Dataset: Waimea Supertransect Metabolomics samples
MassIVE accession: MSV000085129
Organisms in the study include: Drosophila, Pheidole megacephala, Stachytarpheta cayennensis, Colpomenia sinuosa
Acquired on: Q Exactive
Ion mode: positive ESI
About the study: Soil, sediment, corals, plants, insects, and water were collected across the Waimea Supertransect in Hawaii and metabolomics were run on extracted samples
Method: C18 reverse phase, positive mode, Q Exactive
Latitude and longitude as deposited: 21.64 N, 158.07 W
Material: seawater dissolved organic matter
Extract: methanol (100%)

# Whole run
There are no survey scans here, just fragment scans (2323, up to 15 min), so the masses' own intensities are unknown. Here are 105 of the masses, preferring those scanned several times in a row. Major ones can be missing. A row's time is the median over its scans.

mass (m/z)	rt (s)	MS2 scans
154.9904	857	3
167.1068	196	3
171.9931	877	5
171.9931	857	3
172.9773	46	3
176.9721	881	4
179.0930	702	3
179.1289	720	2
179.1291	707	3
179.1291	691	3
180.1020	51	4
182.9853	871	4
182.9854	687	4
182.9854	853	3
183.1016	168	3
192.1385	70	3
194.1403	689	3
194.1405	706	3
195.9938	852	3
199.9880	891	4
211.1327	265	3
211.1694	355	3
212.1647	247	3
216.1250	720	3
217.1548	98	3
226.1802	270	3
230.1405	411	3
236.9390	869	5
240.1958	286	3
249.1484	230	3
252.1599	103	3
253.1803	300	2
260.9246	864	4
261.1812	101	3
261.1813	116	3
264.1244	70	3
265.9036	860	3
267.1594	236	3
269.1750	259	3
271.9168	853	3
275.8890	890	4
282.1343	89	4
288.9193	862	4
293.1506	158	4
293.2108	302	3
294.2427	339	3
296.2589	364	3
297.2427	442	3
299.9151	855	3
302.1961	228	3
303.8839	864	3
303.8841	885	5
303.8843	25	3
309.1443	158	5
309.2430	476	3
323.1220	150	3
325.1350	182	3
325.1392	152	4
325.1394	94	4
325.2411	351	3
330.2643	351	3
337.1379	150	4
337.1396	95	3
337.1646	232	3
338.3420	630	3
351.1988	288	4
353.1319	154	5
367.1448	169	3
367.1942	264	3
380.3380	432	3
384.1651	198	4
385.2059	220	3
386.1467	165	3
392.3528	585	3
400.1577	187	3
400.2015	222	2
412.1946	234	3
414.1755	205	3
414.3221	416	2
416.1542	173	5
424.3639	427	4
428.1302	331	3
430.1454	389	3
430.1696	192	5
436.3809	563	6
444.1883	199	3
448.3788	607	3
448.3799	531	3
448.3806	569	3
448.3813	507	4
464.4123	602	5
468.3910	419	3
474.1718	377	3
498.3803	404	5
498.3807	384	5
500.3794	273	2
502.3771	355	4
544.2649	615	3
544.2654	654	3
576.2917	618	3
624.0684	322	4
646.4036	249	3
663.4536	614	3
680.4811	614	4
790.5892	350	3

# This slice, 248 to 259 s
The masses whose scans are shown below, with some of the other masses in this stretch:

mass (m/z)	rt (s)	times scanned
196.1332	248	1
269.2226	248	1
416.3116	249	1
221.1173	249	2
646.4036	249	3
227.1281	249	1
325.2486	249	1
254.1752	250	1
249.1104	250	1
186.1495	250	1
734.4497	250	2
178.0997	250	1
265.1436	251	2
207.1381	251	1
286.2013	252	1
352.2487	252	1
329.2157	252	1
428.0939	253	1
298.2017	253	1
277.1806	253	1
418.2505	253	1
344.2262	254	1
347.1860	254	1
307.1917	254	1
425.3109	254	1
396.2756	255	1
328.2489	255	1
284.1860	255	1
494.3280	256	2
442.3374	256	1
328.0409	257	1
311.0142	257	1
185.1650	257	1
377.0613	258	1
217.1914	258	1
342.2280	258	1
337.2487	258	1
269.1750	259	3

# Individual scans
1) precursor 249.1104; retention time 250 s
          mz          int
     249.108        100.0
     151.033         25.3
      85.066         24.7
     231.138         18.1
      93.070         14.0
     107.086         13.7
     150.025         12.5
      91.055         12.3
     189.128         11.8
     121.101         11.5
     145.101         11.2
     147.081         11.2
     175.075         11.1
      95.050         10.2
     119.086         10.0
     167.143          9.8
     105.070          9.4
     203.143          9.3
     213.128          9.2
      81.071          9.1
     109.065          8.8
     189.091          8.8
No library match. No confident formula. Precursor loses C2H4O2 to 189.091. By mass alone: 121.101 C9H13+, 107.086 C8H11+, 93.070 C7H9+, 91.055 C7H7+, 85.066 C5H9O+.

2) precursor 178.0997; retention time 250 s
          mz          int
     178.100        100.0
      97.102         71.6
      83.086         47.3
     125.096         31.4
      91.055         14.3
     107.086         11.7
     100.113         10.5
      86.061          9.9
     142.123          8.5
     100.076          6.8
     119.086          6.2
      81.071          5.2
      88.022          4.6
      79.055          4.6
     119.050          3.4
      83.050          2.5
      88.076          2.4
[M+H]+ of C8H16ClNO; best candidate, uncertain: 8-chlorooctanamide, NC(=O)CCCCCCCCl. Estimated probability 0.64.
Ranked candidates for C8H16ClNO [M+H]+:
  8-chlorooctanamide, NC(=O)CCCCCCCCl, p=0.64
  other, p=0.36

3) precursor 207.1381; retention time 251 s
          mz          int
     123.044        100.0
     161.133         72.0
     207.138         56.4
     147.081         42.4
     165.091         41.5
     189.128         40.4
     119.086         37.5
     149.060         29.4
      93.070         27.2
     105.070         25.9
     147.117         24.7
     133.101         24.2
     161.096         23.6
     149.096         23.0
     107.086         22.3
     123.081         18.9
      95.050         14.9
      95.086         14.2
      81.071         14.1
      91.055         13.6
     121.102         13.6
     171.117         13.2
Fragments: 161.133 C12H17+, 123.044 C7H7O2+. Ion formula C13H19O2+; adduct and structure open. Estimated probability 0.99.

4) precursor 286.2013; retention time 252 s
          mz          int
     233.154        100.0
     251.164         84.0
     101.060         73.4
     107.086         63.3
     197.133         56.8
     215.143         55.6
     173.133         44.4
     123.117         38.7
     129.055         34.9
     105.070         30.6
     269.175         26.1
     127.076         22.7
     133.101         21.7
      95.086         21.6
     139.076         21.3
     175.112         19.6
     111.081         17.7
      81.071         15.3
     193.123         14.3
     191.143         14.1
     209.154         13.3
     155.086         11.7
Assigned product ions: 251.164 C15H23O3+, 233.154 C15H21O2+, 215.143 C15H19O+, 197.133 C15H17+, 107.086 C8H11+, 101.060 C5H9O2+. Ion formula C15H28NO4+; adduct and structure open. Estimated probability 1.00.

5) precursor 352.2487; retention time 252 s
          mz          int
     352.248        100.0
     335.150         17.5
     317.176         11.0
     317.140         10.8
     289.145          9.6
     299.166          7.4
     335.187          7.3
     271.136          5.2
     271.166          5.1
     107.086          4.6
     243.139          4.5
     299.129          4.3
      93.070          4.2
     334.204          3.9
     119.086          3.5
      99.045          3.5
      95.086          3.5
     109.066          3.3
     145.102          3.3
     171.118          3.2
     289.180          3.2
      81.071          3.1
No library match. No confident formula. By mass alone: 119.086 C9H11+, 107.086 C8H11+, 99.045 C5H7O2+, 95.086 C7H11+, 93.070 C7H9+.

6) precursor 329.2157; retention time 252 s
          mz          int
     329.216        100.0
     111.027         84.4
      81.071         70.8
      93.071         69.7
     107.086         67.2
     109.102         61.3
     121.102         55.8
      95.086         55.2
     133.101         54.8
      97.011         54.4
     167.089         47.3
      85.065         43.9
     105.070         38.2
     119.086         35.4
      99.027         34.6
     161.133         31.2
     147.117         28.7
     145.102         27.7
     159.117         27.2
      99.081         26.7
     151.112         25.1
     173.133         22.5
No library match. Tentative formulas, best first: C18H33O3S+ 0.22. By mass alone: 121.102 C9H13+, 109.102 C8H13+, 107.086 C8H11+, 93.071 C7H9+, 81.071 C6H9+.

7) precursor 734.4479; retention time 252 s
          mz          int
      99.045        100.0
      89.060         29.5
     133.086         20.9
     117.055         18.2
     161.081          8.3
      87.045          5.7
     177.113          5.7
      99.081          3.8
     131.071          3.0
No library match. Tentative formulas, best first: C40H64NO11+ 0.64. Assuming C40H64NO11+: peaks explained: 161.081 C7H13O4+, 117.055 C5H9O3+, 99.045 C5H7O2+, 87.045 C4H7O2+.

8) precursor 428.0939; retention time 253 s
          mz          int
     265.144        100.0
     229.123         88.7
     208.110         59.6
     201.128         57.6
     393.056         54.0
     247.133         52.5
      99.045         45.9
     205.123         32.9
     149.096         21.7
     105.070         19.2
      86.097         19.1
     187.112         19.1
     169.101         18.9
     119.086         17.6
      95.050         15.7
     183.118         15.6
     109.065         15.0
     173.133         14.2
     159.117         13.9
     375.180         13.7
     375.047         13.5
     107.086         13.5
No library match. No confident formula. By mass alone: 119.086 C9H11+, 105.070 C8H9+, 99.045 C5H7O2+, 95.050 C6H7O+, 86.097 C5H12N+.

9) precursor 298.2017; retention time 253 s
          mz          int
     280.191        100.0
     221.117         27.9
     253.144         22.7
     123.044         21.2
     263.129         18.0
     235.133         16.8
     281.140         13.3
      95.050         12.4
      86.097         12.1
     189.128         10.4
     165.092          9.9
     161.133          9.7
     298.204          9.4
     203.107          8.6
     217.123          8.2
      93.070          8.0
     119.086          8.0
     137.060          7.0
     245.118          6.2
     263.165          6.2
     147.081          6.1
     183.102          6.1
Ion formula C16H28NO4+; adduct and structure open. Estimated probability 0.99.

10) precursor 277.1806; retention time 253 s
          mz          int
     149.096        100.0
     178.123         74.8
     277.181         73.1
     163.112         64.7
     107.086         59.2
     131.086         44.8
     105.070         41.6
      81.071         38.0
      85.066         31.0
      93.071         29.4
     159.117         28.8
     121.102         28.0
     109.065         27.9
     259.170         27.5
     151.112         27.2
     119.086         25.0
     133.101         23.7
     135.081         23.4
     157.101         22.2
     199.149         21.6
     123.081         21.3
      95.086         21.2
Ion formula C17H25O3+; adduct and structure open. Estimated probability 1.00.

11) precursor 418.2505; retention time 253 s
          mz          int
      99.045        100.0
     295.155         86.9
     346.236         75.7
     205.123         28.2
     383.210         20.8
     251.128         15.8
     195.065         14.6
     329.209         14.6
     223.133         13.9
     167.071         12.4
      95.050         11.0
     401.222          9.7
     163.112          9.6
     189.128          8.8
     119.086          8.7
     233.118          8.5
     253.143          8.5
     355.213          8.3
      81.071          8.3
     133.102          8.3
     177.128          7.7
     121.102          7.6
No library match. No confident formula. By mass alone: 133.102 C10H13+, 119.086 C9H11+, 99.045 C5H7O2+, 95.050 C6H7O+, 81.071 C6H9+.

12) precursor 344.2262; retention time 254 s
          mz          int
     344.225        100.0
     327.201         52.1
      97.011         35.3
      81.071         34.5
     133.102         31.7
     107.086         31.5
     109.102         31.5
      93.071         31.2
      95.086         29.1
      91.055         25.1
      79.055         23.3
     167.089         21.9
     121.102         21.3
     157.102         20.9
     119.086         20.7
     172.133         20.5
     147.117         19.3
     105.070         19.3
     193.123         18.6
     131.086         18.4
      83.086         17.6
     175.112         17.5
Peaks explained: 327.201 C18H31O3S+, 97.011 C5H5S+. Best ion formula, uncertain: C18H34NO3S+. Estimated probability 0.87.

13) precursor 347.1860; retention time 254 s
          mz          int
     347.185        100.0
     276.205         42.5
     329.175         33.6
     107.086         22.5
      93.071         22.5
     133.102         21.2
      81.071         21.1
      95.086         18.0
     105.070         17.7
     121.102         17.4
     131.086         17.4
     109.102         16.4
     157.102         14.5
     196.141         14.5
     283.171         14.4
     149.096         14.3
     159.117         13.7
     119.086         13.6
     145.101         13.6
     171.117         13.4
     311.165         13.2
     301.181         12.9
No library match. No confident formula. Precursor loses 2 H2O to 311.165, CH2O2 to 301.181, CH2O2 + H2O to 283.171. By mass alone: 133.102 C10H13+, 107.086 C8H11+, 95.086 C7H11+, 93.071 C7H9+, 81.071 C6H9+.

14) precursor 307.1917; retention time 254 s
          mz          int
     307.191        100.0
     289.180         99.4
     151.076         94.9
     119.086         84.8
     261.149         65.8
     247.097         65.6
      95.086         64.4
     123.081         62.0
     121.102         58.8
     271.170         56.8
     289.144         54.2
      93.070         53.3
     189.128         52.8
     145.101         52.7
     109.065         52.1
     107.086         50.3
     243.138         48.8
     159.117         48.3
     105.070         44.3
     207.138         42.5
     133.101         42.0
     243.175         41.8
Best ion formula, uncertain: C18H27O4+. Estimated probability 0.56.

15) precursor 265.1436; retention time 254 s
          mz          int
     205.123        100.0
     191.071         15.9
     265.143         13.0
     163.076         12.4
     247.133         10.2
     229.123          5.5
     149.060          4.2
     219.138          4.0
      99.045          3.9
Peaks explained: 247.133 C15H19O3+, 229.123 C15H17O2+, 205.123 C13H17O2+, 191.071 C11H11O3+, 163.076 C10H11O2+, 149.060 C9H9O2+. Ion formula C15H21O4+; adduct and structure open. Estimated probability 1.00.

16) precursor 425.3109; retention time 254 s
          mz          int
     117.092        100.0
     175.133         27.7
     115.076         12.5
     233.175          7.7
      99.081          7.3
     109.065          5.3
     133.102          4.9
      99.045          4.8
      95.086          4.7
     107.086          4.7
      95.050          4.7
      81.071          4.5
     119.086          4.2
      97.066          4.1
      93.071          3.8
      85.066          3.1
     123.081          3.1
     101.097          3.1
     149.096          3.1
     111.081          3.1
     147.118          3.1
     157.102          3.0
Peaks explained: 233.175 C12H25O4+, 175.133 C9H19O3+, 117.092 C6H13O2+, 115.076 C6H11O2+. [M+H]+ of C21H44O8; probably PPG (7), CC(O)COC(C)COC(C)COC(C)COC(C)COC(C)COC(C)CO or a near isomer. Estimated probability 0.75. Class: Organooxygen compounds.
Ranked candidates for C21H44O8 [M+H]+:
  PPG (7), CC(O)COC(C)COC(C)COC(C)COC(C)COC(C)COC(C)CO, p=0.33
  OCCCOCCCOCCCOCCCOCCCOCCCOCCCO, p=0.05
  CC(O)COCC(C)OCC(C)OCC(C)OCC(C)OCC(C)OCC(C)O, p=0.04
  other, p=0.58

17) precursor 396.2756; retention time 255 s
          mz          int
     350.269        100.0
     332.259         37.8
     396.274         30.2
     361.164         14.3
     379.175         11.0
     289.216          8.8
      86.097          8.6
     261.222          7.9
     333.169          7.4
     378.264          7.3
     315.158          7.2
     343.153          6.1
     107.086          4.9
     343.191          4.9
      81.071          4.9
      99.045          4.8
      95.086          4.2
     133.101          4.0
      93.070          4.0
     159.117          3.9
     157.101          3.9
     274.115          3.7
Best ion formula, uncertain: C22H38NO5+. A better scan would help confirm this. Estimated probability 0.72.

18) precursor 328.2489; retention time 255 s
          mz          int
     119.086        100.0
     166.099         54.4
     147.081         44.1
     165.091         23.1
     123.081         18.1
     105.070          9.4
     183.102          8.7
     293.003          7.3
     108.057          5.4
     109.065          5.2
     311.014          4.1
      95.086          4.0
Peaks explained: 147.081 C10H11O+, 119.086 C9H11+. Best ion formula, uncertain: C18H34NO4+. Estimated probability 0.60.

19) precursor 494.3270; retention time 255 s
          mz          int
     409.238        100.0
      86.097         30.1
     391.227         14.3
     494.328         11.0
Formula only (level 4): ion C31H44NO4+; adduct uncertain.

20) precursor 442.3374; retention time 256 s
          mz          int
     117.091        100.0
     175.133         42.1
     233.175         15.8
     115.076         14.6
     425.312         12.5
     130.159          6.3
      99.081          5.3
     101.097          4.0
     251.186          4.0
Appears at about the same time as scan 16, and the two masses fit one molecule, C21H44O8, as [M+H]+ there and [M+NH4]+ here. Peaks explained: 175.133 C9H19O3+, 117.091 C6H13O2+. [M+NH4]+ of C21H44O8; best candidate, uncertain: PPG (7), CC(O)COC(C)COC(C)COC(C)COC(C)COC(C)COC(C)CO. Estimated probability 0.68. Class: Organooxygen compounds.
Ranked candidates for C21H44O8 [M+NH4]+:
  PPG (7), CC(O)COC(C)COC(C)COC(C)COC(C)COC(C)COC(C)CO, p=0.68
  CC(O)COCC(C)OCC(C)OCC(C)OCC(C)OCC(C)OCC(C)O, p=0.04
  other, p=0.28

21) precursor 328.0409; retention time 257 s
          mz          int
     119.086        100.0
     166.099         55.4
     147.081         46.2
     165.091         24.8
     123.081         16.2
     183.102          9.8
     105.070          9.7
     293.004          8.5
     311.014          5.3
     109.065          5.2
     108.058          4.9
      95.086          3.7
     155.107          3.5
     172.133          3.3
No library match. Tentative formulas, best first: C14H15ClNO4S+ 0.35. By mass alone: 123.081 C8H11O+, 119.086 C9H11+, 109.065 C7H9O+, 105.070 C8H9+.

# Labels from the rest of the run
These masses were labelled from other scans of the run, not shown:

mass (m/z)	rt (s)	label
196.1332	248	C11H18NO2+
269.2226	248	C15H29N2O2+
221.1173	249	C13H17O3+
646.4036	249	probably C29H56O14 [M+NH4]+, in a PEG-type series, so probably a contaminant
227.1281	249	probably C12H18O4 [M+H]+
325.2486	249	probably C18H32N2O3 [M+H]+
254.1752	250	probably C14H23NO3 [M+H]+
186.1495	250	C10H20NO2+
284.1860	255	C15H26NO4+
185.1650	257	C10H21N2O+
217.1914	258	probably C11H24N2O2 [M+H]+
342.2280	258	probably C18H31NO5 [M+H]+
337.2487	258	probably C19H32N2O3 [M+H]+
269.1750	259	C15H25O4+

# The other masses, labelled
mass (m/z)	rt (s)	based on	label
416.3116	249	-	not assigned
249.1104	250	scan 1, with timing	probably [M+Na]+ of the molecule that gives 227.1281 (C12H18O4)
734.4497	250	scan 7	not assigned
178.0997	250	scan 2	tentatively 8-chlorooctanamide, C8H16ClNO [M+H]+
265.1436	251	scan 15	C15H21O4+
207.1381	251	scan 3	C13H19O2+
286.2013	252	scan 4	C15H28NO4+
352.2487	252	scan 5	not assigned
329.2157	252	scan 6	not assigned
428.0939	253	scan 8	not assigned
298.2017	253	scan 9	C16H28NO4+
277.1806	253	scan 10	C17H25O3+
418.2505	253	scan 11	not assigned
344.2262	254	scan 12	tentatively C18H34NO3S+
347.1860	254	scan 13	not assigned
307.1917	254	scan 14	tentatively C18H27O4+
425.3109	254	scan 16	likely PPG (7) or an isomer, C21H44O8 [M+H]+, usually a lab contaminant
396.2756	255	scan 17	tentatively C22H38NO5+
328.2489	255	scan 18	tentatively C18H34NO4+
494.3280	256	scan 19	C31H44NO4+
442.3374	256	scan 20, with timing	probably [M+NH4]+ of the molecule that gives 425.3109 (likely PPG (7) or an isomer), usually a lab contaminant
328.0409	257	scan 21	not assigned
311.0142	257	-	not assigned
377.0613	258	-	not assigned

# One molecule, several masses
- At 249 s, 2 masses probably come from one molecule, C12H18O4: 227.1281 [M+H]+ and 249.1104 [M+Na]+.
- At 254 s, 2 masses probably come from one molecule, likely PPG (7) or an isomer (C21H44O8), usually a lab contaminant: 425.3109 [M+H]+ and 442.3374 [M+NH4]+.